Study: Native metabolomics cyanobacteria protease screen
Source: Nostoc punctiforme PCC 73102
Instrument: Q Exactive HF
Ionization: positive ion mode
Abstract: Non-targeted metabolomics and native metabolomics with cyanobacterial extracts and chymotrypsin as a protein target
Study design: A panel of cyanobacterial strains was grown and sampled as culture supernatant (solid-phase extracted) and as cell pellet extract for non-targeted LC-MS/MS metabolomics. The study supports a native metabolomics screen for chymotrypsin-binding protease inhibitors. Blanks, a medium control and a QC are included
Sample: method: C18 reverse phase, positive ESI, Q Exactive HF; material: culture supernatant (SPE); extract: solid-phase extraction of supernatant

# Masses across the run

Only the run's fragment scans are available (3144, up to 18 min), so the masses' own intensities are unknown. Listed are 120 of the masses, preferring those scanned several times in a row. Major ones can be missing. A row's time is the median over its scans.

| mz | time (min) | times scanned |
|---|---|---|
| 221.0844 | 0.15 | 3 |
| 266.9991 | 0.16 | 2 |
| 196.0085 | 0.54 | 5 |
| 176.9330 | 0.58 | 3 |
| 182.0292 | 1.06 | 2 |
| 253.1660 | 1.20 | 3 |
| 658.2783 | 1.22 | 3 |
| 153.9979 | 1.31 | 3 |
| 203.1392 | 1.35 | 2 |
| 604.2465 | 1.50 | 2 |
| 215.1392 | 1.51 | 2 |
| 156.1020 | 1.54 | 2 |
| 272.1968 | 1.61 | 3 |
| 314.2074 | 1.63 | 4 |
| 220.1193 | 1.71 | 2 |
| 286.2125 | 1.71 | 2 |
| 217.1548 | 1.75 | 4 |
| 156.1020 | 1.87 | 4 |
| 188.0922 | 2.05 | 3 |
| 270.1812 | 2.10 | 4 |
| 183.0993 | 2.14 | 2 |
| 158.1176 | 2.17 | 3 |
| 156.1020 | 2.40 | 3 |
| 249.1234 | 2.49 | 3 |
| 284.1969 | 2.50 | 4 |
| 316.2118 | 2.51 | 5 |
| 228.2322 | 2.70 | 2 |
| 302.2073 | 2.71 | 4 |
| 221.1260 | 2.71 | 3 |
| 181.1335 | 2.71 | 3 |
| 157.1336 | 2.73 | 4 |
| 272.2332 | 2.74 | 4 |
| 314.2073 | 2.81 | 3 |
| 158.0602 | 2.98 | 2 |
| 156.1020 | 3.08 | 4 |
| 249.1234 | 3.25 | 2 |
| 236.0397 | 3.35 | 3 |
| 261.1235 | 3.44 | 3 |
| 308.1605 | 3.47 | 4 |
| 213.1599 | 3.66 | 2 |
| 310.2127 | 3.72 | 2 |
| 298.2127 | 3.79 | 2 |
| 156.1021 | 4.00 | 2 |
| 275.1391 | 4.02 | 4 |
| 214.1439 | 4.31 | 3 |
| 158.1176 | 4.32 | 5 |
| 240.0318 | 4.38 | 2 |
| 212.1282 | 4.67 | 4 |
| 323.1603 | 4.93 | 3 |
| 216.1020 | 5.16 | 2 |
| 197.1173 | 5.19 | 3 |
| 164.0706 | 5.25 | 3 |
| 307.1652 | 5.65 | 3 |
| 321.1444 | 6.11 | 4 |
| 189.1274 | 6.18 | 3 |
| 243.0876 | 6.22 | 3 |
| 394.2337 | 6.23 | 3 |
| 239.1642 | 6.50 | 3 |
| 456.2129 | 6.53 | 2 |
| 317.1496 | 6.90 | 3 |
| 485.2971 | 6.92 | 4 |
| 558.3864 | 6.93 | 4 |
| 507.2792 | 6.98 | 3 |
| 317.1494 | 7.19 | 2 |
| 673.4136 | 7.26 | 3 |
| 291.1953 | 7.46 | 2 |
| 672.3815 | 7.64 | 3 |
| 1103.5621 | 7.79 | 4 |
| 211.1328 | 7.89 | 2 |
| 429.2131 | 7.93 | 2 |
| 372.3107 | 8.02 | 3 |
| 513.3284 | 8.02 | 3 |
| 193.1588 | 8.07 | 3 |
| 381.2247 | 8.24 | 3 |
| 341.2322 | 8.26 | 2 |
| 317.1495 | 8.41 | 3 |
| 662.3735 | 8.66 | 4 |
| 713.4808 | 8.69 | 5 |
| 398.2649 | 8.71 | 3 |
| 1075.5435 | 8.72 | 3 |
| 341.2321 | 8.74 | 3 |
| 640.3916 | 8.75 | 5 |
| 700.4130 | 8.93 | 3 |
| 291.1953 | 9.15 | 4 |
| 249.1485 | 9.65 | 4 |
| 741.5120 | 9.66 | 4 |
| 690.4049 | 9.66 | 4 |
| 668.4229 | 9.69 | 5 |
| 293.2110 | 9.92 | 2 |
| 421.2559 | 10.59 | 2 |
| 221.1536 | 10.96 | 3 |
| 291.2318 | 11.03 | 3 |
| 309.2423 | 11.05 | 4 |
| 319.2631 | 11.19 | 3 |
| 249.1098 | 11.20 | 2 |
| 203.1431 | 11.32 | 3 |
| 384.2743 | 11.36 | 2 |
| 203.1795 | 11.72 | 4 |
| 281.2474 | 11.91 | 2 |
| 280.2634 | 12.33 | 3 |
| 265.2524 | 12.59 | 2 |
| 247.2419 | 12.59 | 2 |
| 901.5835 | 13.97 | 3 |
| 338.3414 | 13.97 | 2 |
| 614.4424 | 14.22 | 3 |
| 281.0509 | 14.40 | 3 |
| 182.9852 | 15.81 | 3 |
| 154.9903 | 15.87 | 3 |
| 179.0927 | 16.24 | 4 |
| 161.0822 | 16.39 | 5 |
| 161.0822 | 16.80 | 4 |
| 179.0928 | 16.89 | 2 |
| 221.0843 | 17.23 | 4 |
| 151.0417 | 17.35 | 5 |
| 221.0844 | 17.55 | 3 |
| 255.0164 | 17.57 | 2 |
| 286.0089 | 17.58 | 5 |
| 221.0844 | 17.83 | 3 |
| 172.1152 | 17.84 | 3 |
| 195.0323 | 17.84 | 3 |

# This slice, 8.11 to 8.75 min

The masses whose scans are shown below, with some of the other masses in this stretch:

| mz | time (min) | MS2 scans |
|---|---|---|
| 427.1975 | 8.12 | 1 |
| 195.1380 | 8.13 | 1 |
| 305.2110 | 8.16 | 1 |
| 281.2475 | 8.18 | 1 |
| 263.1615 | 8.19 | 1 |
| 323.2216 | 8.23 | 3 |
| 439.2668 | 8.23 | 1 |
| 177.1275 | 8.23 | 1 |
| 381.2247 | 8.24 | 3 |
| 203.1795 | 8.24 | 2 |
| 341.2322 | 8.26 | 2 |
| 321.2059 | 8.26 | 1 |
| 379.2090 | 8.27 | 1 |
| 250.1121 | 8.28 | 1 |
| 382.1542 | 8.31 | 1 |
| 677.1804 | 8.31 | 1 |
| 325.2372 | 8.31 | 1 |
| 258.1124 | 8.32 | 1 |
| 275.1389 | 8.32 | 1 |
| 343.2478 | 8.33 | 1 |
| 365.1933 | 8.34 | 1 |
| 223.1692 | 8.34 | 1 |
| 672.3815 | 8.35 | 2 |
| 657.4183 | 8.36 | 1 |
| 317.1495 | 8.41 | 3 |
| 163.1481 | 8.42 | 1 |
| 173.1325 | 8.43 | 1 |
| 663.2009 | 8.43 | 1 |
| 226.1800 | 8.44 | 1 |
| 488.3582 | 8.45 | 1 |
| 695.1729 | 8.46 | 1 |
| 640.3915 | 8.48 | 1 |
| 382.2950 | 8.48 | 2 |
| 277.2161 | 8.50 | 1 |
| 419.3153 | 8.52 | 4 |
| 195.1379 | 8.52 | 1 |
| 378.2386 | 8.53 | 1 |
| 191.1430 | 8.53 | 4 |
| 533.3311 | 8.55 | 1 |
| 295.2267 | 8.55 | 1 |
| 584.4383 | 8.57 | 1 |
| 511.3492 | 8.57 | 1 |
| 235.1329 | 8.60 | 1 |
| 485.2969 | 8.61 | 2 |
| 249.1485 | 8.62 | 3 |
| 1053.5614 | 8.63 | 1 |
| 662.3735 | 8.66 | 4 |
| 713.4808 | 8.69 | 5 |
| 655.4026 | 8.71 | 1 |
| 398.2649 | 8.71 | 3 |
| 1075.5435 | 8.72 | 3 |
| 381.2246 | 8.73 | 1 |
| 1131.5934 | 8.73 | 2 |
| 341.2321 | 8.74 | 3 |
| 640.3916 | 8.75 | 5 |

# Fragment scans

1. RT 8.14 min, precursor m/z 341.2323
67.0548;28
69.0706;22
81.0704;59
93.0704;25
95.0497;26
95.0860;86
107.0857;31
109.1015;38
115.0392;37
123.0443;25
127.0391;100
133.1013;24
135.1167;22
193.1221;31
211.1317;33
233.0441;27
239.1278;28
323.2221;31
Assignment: Composition C19H33O5+; not identified further.
Annotated peaks: 67.0548: C5H7+; 69.0706: C5H9+; 81.0704: C6H9+; 93.0704: C7H9+; 95.0497: C6H7O+; 95.0860: C7H11+; 107.0857: C8H11+; 109.1015: C8H13+; 115.0392: C5H7O3+; 123.0443: C7H7O2+; 127.0391: C6H7O3+; 133.1013: C10H13+; 135.1167: C10H15+; 193.1221: C12H17O2+; 239.1278: C13H19O4+; 323.2221: C19H31O4+

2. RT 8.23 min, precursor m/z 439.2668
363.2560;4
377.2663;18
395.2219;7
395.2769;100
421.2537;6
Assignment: Mass differences fit CO2 to 395.2769. Candidate ion formulas, none certain: C22H40NaO7+ 0.68. The first would be C22H40O7 as [M+Na]+. If C22H40NaO7+: assigned ions: 395.2769 C21H40NaO5+, 377.2663 C21H38NaO4+.

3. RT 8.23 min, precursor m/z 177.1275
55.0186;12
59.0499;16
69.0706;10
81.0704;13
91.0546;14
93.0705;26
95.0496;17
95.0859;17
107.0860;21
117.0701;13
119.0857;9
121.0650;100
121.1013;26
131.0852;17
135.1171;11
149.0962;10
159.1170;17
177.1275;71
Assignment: Composition C12H17O+; not identified further.
Annotated peaks: 55.0186: C3H3O+; 59.0499: C3H7O+; 69.0706: C5H9+; 81.0704: C6H9+; 91.0546: C7H7+; 93.0705: C7H9+; 95.0496: C6H7O+; 95.0859: C7H11+; 107.0860: C8H11+; 117.0701: C9H9+; 119.0857: C9H11+; 121.0650: C8H9O+; 121.1013: C9H13+; 131.0852: C10H11+; 135.1171: C10H15+; 149.0962: C10H13O+; 159.1170: C12H15+; 177.1275: C12H17O+ (precursor)

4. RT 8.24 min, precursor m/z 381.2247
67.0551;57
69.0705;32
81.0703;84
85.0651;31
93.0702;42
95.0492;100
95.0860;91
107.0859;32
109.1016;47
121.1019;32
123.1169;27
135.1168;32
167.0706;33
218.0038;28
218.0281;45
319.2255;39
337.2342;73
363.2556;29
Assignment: Low-mass fragments fit 167.0706 C9H11O3+, 135.1168 C10H15+, 123.1169 C9H15+, 121.1019 C9H13+, 109.1016 C8H13+, 107.0859 C8H11+, 95.0860 C7H11+, 95.0492 C6H7O+, 93.0702 C7H9+, 85.0651 C5H9O+, 81.0703 C6H9+, 69.0705 C5H9+.

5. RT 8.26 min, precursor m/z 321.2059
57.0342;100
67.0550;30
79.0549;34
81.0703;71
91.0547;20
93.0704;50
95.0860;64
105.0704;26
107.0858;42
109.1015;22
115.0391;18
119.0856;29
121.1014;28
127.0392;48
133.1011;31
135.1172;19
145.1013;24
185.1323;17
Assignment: Composition C19H29O4+; not identified further.
Annotated peaks: 57.0342: C3H5O+; 67.0550: C5H7+; 79.0549: C6H7+; 81.0703: C6H9+; 91.0547: C7H7+; 93.0704: C7H9+; 95.0860: C7H11+; 105.0704: C8H9+; 107.0858: C8H11+; 109.1015: C8H13+; 115.0391: C5H7O3+; 119.0856: C9H11+; 121.1014: C9H13+; 127.0392: C6H7O3+; 133.1011: C10H13+; 135.1172: C10H15+; 145.1013: C11H13+; 185.1323: C14H17+

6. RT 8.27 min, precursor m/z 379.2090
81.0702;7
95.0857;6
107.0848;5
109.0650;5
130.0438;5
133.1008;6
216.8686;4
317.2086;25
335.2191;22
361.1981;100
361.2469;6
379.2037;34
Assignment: Best ion formula, uncertain: C19H32NaO6+.

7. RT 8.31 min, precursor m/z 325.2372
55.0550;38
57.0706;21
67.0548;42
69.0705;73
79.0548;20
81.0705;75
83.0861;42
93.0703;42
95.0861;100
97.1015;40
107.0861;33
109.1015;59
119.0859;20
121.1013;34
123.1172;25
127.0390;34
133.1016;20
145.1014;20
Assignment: Composition C19H33O4+; not identified further.
Annotated peaks: 55.0550: C4H7+; 57.0706: C4H9+; 67.0548: C5H7+; 69.0705: C5H9+; 79.0548: C6H7+; 81.0705: C6H9+; 83.0861: C6H11+; 93.0703: C7H9+; 95.0861: C7H11+; 97.1015: C7H13+; 107.0861: C8H11+; 109.1015: C8H13+; 119.0859: C9H11+; 121.1013: C9H13+; 123.1172: C9H15+; 127.0390: C6H7O3+; 133.1016: C10H13+; 145.1014: C11H13+

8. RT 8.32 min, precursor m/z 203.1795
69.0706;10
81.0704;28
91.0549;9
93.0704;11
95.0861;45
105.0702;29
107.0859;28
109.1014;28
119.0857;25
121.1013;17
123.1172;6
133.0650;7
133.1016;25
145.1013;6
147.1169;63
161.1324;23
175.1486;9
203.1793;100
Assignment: Composition C15H23+; not identified further.
Annotated peaks: 69.0706: C5H9+; 81.0704: C6H9+; 91.0549: C7H7+; 93.0704: C7H9+; 95.0861: C7H11+; 105.0702: C8H9+; 107.0859: C8H11+; 109.1014: C8H13+; 119.0857: C9H11+; 121.1013: C9H13+; 123.1172: C9H15+; 133.1016: C10H13+; 145.1013: C11H13+; 147.1169: C11H15+; 161.1324: C12H17+; 175.1486: C13H19+; 203.1793: C15H23+ (precursor)

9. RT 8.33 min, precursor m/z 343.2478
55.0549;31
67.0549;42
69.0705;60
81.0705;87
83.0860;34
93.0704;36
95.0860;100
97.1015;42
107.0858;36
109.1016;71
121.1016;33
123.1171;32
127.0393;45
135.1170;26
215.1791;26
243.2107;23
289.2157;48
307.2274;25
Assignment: Level 3: related to the [M+H]+ ion of Protolichesterinic acid, C=C1C(=O)OC(CCCCCCCCCCCCC)C1C(=O)O, with +H2O (+18.0106 Da). That gives C19H35O5+. Most simply water added: a hydrated form, or a less dehydrated ion of the same compound, position undetermined. The link is tentative.
Annotated peaks: 55.0549: C4H7+; 67.0549: C5H7+; 69.0705: C5H9+; 81.0705: C6H9+; 83.0860: C6H11+; 93.0704: C7H9+; 95.0860: C7H11+; 97.1015: C7H13+; 107.0858: C8H11+; 109.1016: C8H13+; 121.1016: C9H13+; 135.1170: C10H15+; 243.2107: C18H27+; 307.2274: C19H31O3+

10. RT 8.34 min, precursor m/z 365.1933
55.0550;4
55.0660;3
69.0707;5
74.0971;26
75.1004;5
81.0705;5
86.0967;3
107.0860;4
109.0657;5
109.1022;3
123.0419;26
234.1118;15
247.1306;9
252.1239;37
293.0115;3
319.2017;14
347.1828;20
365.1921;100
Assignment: Mass differences fit H2O to 347.1828. Low-mass fragments fit 107.0860 C8H11+, 86.0967 C5H12N+, 81.0705 C6H9+, 74.0971 C4H12N+.

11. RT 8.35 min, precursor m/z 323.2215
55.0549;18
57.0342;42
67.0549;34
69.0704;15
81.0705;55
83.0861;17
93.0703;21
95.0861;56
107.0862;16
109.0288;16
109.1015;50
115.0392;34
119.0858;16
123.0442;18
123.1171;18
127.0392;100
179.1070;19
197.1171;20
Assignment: Composition C19H31O4+; not identified further.
Annotated peaks: 55.0549: C4H7+; 57.0342: C3H5O+; 67.0549: C5H7+; 69.0704: C5H9+; 81.0705: C6H9+; 83.0861: C6H11+; 93.0703: C7H9+; 95.0861: C7H11+; 107.0862: C8H11+; 109.0288: C6H5O2+; 109.1015: C8H13+; 115.0392: C5H7O3+; 119.0858: C9H11+; 123.0442: C7H7O2+; 123.1171: C9H15+; 127.0392: C6H7O3+; 179.1070: C11H15O2+; 197.1171: C11H17O3+

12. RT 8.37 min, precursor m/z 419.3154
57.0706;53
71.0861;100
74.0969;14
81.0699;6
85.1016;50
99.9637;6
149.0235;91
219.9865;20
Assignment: Low-mass fragments fit 85.1016 C6H13+, 81.0699 C6H9+, 74.0969 C4H12N+, 71.0861 C5H11+.

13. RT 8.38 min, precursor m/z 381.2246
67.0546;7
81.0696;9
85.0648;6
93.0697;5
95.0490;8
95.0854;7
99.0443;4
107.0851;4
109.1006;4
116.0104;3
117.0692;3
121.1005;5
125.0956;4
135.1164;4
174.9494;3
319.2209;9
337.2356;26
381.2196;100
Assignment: Mass differences fit CO2 to 337.2356. Low-mass fragments fit 99.0443 C5H7O2+, 95.0854 C7H11+, 95.0490 C6H7O+, 93.0697 C7H9+, 85.0648 C5H9O+, 81.0696 C6H9+, 67.0546 C5H7+.

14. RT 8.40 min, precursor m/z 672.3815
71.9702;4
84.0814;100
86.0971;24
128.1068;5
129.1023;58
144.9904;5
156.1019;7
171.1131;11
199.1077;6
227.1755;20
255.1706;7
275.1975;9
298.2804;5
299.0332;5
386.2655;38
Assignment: Low-mass fragments fit 171.1131 C8H15N2O2+, 156.1019 C8H14NO2+, 129.1023 C6H13N2O+, 128.1068 C7H14NO+, 84.0814 C5H10N+. Commonly read as 84.0814 (lysine or pipecolate immonium), though other structures fit. Candidate ion formulas, none certain: C31H54N5O11+ 0.19.

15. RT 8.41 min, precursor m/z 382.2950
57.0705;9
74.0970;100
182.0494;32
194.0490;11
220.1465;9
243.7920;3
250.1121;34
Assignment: Low-mass fragments fit 74.0970 C4H12N+, 57.0705 C4H9+.

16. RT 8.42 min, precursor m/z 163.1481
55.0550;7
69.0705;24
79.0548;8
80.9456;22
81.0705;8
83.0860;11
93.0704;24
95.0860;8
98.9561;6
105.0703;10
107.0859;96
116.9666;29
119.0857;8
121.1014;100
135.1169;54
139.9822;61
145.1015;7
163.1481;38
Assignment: Composition C12H19+; not identified further.
Annotated peaks: 55.0550: C4H7+; 69.0705: C5H9+; 79.0548: C6H7+; 81.0705: C6H9+; 83.0860: C6H11+; 93.0704: C7H9+; 95.0860: C7H11+; 105.0703: C8H9+; 107.0859: C8H11+; 119.0857: C9H11+; 121.1014: C9H13+; 135.1169: C10H15+; 163.1481: C12H19+ (precursor)

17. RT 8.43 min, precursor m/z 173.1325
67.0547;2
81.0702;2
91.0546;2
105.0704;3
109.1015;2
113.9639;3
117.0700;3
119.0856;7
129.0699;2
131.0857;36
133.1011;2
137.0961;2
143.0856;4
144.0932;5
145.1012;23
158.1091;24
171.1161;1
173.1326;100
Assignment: Composition C13H17+; not identified further.
Annotated peaks: 67.0547: C5H7+; 81.0702: C6H9+; 91.0546: C7H7+; 105.0704: C8H9+; 109.1015: C8H13+; 117.0700: C9H9+; 119.0856: C9H11+; 129.0699: C10H9+; 131.0857: C10H11+; 133.1011: C10H13+; 143.0856: C11H11+; 144.0932: C11H12+•; 145.1012: C11H13+; 158.1091: C12H14+•; 173.1326: C13H17+ (precursor)

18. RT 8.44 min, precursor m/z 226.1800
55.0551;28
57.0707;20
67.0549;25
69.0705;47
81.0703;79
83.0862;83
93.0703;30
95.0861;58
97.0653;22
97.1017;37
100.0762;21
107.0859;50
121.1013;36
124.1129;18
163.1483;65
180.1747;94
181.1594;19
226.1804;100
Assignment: Composition C13H24NO2+; not identified further.
Annotated peaks: 55.0551: C4H7+; 57.0707: C4H9+; 67.0549: C5H7+; 69.0705: C5H9+; 81.0703: C6H9+; 83.0862: C6H11+; 93.0703: C7H9+; 95.0861: C7H11+; 97.0653: C6H9O+; 97.1017: C7H13+; 100.0762: C5H10NO+; 107.0859: C8H11+; 121.1013: C9H13+; 124.1129: C8H14N+; 163.1483: C12H19+; 180.1747: C12H22N+; 181.1594: C12H21O+; 226.1804: C13H24NO2+ (precursor)
Structure candidates, most likely first: 13-amino-13-oxotridecanoic acid, NC(=O)CCCCCCCCCCCC(=O)O as [M+H-H2O]+ (in silico): 0.09; azacyclotetradecane-2,14-dione, O=C1CCCCCCCCCCCC(=O)N1 as [M+H]+: 0.03; 12-(methylamino)-12-oxododecanoic acid, CNC(=O)CCCCCCCCCCC(=O)O as [M+H-H2O]+: 0.03; something else: 0.85

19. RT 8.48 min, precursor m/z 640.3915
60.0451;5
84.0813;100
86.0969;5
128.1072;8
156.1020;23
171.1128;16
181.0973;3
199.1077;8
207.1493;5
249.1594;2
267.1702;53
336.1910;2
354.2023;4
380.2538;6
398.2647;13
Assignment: Best ion formula, uncertain: C31H54N5O9+.
Annotated peaks: 60.0451: C2H6NO+; 84.0813: C5H10N+; 86.0969: C5H12N+; 128.1072: C7H14NO+; 156.1020: C8H14NO2+; 171.1128: C8H15N2O2+; 199.1077: C9H15N2O3+; 207.1493: C12H19N2O+; 267.1702: C14H23N2O3+

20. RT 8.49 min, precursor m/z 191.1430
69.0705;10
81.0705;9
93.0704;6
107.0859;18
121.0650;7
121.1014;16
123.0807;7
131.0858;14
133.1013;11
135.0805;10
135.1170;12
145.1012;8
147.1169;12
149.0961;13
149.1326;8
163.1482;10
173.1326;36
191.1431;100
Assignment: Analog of b-Caryophyllene oxide (C=C1CCC2OC2(C)CCC2C1CC2(C)C); mass difference -30.0470, -C2H6. Formula C13H18O, [M+H]+. The formula is firmer than the structure.
Annotated peaks: 69.0705: C5H9+; 81.0705: C6H9+; 93.0704: C7H9+; 107.0859: C8H11+; 121.0650: C8H9O+; 121.1014: C9H13+; 123.0807: C8H11O+; 131.0858: C10H11+; 133.1013: C10H13+; 135.0805: C9H11O+; 135.1170: C10H15+; 145.1012: C11H13+; 147.1169: C11H15+; 149.0961: C10H13O+; 149.1326: C11H17+; 163.1482: C12H19+; 173.1326: C13H17+; 191.1431: C13H19O+ (precursor)

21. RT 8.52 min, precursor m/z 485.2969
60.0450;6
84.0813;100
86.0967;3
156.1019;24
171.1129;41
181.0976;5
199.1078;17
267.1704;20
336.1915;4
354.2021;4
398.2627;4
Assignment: Low-mass fragments fit 171.1129 C8H15N2O2+, 156.1019 C8H14NO2+, 84.0813 C5H10N+, 60.0450 C2H6NO+. Commonly read as 84.0813 (lysine or pipecolate immonium), though other structures fit. Candidate ion formulas, none certain: C23H41N4O7+ 0.18.

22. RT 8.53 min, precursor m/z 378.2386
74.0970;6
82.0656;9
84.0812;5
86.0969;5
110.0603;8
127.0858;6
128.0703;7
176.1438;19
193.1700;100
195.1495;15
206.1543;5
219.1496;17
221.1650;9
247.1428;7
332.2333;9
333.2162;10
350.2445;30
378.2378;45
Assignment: C20H32N3O4+; most likely C20H31N3O4 as [M+H]+. No structure assigned.
Annotated peaks: 74.0970: C4H12N+; 82.0656: C5H8N+; 84.0812: C5H10N+; 86.0969: C5H12N+; 110.0603: C6H8NO+; 128.0703: C6H10NO2+; 176.1438: C12H18N+; 193.1700: C12H21N2+; 195.1495: C11H19N2O+; 206.1543: C13H20NO+; 219.1496: C13H19N2O+; 221.1650: C13H21N2O+; 332.2333: C19H30N3O2+; 350.2445: C19H32N3O3+; 378.2378: C20H32N3O4+ (precursor)

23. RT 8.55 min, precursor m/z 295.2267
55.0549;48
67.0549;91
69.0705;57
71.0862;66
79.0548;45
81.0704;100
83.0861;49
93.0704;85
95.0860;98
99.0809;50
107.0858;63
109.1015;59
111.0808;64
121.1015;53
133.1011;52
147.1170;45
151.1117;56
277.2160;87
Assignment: Composition C18H31O3+; not identified further.
Annotated peaks: 55.0549: C4H7+; 67.0549: C5H7+; 69.0705: C5H9+; 71.0862: C5H11+; 79.0548: C6H7+; 81.0704: C6H9+; 83.0861: C6H11+; 93.0704: C7H9+; 95.0860: C7H11+; 99.0809: C6H11O+; 107.0858: C8H11+; 109.1015: C8H13+; 111.0808: C7H11O+; 121.1015: C9H13+; 133.1011: C10H13+; 147.1170: C11H15+; 151.1117: C10H15O+; 277.2160: C18H29O2+

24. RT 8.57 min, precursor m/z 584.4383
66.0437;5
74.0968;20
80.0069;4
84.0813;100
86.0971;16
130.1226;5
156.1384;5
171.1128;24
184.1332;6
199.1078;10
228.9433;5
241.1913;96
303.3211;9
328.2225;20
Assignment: Low-mass fragments fit 171.1128 C8H15N2O2+, 156.1384 C9H18NO+, 130.1226 C7H16NO+, 86.0971 C5H12N+, 84.0813 C5H10N+, 74.0968 C4H12N+. Commonly read as 86.0971 (leucine or isoleucine immonium), 84.0813 (lysine or pipecolate immonium), though other structures fit. Candidate ion formulas, none certain: C30H58N5O6+ 0.21.

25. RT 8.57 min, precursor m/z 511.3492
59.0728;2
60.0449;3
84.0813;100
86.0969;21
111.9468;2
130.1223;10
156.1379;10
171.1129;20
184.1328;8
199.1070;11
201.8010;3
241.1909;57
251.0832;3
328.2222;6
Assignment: Low-mass fragments fit 171.1129 C8H15N2O2+, 86.0969 C5H12N+, 84.0813 C5H10N+. Commonly read as 86.0969 (leucine or isoleucine immonium), 84.0813 (lysine or pipecolate immonium), though other structures fit.

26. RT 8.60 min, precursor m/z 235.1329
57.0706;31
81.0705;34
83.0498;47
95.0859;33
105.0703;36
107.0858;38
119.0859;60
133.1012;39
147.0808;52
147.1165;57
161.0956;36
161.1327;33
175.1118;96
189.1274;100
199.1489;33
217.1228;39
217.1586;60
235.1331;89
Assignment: C14H19O3+; most likely C14H18O3 as [M+H]+. No structure assigned.
Annotated peaks: 57.0706: C4H9+; 81.0705: C6H9+; 83.0498: C5H7O+; 95.0859: C7H11+; 105.0703: C8H9+; 107.0858: C8H11+; 119.0859: C9H11+; 133.1012: C10H13+; 147.0808: C10H11O+; 147.1165: C11H15+; 161.0956: C11H13O+; 161.1327: C12H17+; 175.1118: C12H15O+; 189.1274: C13H17O+; 217.1228: C14H17O2+; 235.1331: C14H19O3+ (precursor)

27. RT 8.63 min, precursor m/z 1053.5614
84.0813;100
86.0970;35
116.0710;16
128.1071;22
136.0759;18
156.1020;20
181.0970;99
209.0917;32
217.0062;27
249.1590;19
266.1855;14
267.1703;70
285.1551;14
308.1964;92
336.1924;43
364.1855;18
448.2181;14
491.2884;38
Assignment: [M+H]+ of C51H76N10O14; a weak lead is Nostopeptolide 1052, CCC(C)C(NC(C)=O)C(=O)NC1COC(=O)C2CCCN2C(=O)C(Cc2ccc(O)cc2)NC(=O)C(CC(N)=O)NC(=O)CNC(=O)C(CC(C)C)NC(=O)CC(=O)C(CC(C)C)NC(=O)C2CC(C)CN2C1=O or something close to it.
Annotated peaks: 84.0813: C5H10N+; 86.0970: C5H12N+; 116.0710: C5H10NO2+; 128.1071: C7H14NO+; 136.0759: C8H10NO+; 156.1020: C8H14NO2+; 181.0970: C9H13N2O2+; 209.0917: C10H13N2O3+; 249.1590: C12H19N5O+•; 266.1855: C12H22N6O+•; 267.1703: C14H23N2O3+; 285.1551: C11H25O8+; 308.1964: C14H24N6O2+•; 336.1924: C17H26N3O4+; 364.1855: C14H22N9O3+; 448.2181: C20H34NO10+
Structure candidates for C51H76N10O14 [M+H]+, most likely first: Nostopeptolide 1052, CCC(C)C(NC(C)=O)C(=O)NC1COC(=O)C2CCCN2C(=O)C(Cc2ccc(O)cc2)NC(=O)C(CC(N)=O)NC(=O)CNC(=O)C(CC(C)C)NC(=O)CC(=O)C(CC(C)C)NC(=O)C2CC(C)CN2C1=O: 0.11; something else: 0.89

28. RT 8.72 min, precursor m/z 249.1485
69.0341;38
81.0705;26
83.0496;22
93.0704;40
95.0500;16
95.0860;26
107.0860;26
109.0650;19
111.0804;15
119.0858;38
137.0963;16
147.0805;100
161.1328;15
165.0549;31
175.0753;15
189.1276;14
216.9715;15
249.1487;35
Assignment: C15H21O3+; most likely C15H20O3 as [M+H]+. No structure assigned.
Annotated peaks: 69.0341: C4H5O+; 81.0705: C6H9+; 83.0496: C5H7O+; 93.0704: C7H9+; 95.0500: C6H7O+; 95.0860: C7H11+; 107.0860: C8H11+; 109.0650: C7H9O+; 111.0804: C7H11O+; 119.0858: C9H11+; 137.0963: C9H13O+; 147.0805: C10H11O+; 161.1328: C12H17+; 165.0549: C9H9O3+; 175.0753: C11H11O2+; 189.1276: C13H17O+; 249.1487: C15H21O3+ (precursor)

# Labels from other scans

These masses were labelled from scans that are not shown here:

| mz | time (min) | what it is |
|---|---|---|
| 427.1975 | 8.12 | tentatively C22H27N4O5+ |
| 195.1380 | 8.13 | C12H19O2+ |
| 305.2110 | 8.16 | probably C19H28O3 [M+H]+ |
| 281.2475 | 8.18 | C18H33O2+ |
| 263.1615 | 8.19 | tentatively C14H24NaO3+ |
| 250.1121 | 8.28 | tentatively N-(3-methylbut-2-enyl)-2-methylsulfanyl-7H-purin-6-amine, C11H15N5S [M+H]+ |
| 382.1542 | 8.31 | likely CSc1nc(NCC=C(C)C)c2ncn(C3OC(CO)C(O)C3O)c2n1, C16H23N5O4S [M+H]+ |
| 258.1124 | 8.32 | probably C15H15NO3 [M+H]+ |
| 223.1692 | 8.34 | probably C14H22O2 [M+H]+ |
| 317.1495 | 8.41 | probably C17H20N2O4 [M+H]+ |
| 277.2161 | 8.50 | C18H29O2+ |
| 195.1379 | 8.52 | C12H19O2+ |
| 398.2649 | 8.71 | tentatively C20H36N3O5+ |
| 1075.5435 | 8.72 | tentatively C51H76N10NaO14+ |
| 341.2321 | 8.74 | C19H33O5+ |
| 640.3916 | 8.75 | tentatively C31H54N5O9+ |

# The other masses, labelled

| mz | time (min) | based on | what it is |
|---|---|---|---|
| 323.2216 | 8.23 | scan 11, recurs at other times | C19H31O4+ (perhaps background, or a peak's tail) |
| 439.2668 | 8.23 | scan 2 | unassigned |
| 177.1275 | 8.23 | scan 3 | C12H17O+ |
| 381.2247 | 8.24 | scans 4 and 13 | unassigned |
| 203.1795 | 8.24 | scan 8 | C15H23+ |
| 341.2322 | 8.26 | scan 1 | C19H33O5+ |
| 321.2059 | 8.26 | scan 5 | C19H29O4+ |
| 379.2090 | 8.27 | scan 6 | tentatively C19H32NaO6+ |
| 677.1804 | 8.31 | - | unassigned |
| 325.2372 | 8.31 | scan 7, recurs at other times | C19H33O4+ (perhaps background, or a peak's tail) |
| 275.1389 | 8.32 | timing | probably [M+NH4]+ of the molecule that gives 258.1124 (C15H15NO3) |
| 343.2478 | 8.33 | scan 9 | C19H35O5+ |
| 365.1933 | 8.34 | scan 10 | unassigned |
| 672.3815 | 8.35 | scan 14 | unassigned |
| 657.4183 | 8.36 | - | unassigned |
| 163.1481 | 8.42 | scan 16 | C12H19+ |
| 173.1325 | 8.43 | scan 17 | C13H17+ |
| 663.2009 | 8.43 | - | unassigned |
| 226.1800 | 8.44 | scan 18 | C13H24NO2+ |
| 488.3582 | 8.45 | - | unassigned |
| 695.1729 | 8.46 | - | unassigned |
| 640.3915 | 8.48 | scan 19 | tentatively C31H54N5O9+ |
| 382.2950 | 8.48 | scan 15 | unassigned |
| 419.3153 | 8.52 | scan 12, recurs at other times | unassigned (perhaps background, or a peak's tail) |
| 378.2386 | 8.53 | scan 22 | probably C20H31N3O4 [M+H]+ |
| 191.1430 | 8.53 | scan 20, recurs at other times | probably C13H18O [M+H]+ (perhaps background, or a peak's tail) |
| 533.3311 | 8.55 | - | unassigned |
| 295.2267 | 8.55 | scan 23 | C18H31O3+ |
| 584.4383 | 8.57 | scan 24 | unassigned |
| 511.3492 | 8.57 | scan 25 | unassigned |
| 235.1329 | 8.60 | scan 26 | probably C14H18O3 [M+H]+ |
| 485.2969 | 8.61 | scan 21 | unassigned |
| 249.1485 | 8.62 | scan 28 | probably C15H20O3 [M+H]+ |
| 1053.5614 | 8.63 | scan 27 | tentatively Nostopeptolide 1052 or an isomer, C51H76N10O14 [M+H]+ |
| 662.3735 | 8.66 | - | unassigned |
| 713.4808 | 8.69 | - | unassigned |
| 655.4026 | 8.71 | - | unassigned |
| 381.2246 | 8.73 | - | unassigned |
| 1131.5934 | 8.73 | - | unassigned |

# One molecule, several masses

- At 8.32 min, 2 masses probably come from one molecule, C15H15NO3: 258.1124 [M+H]+ and 275.1389 [M+NH4]+.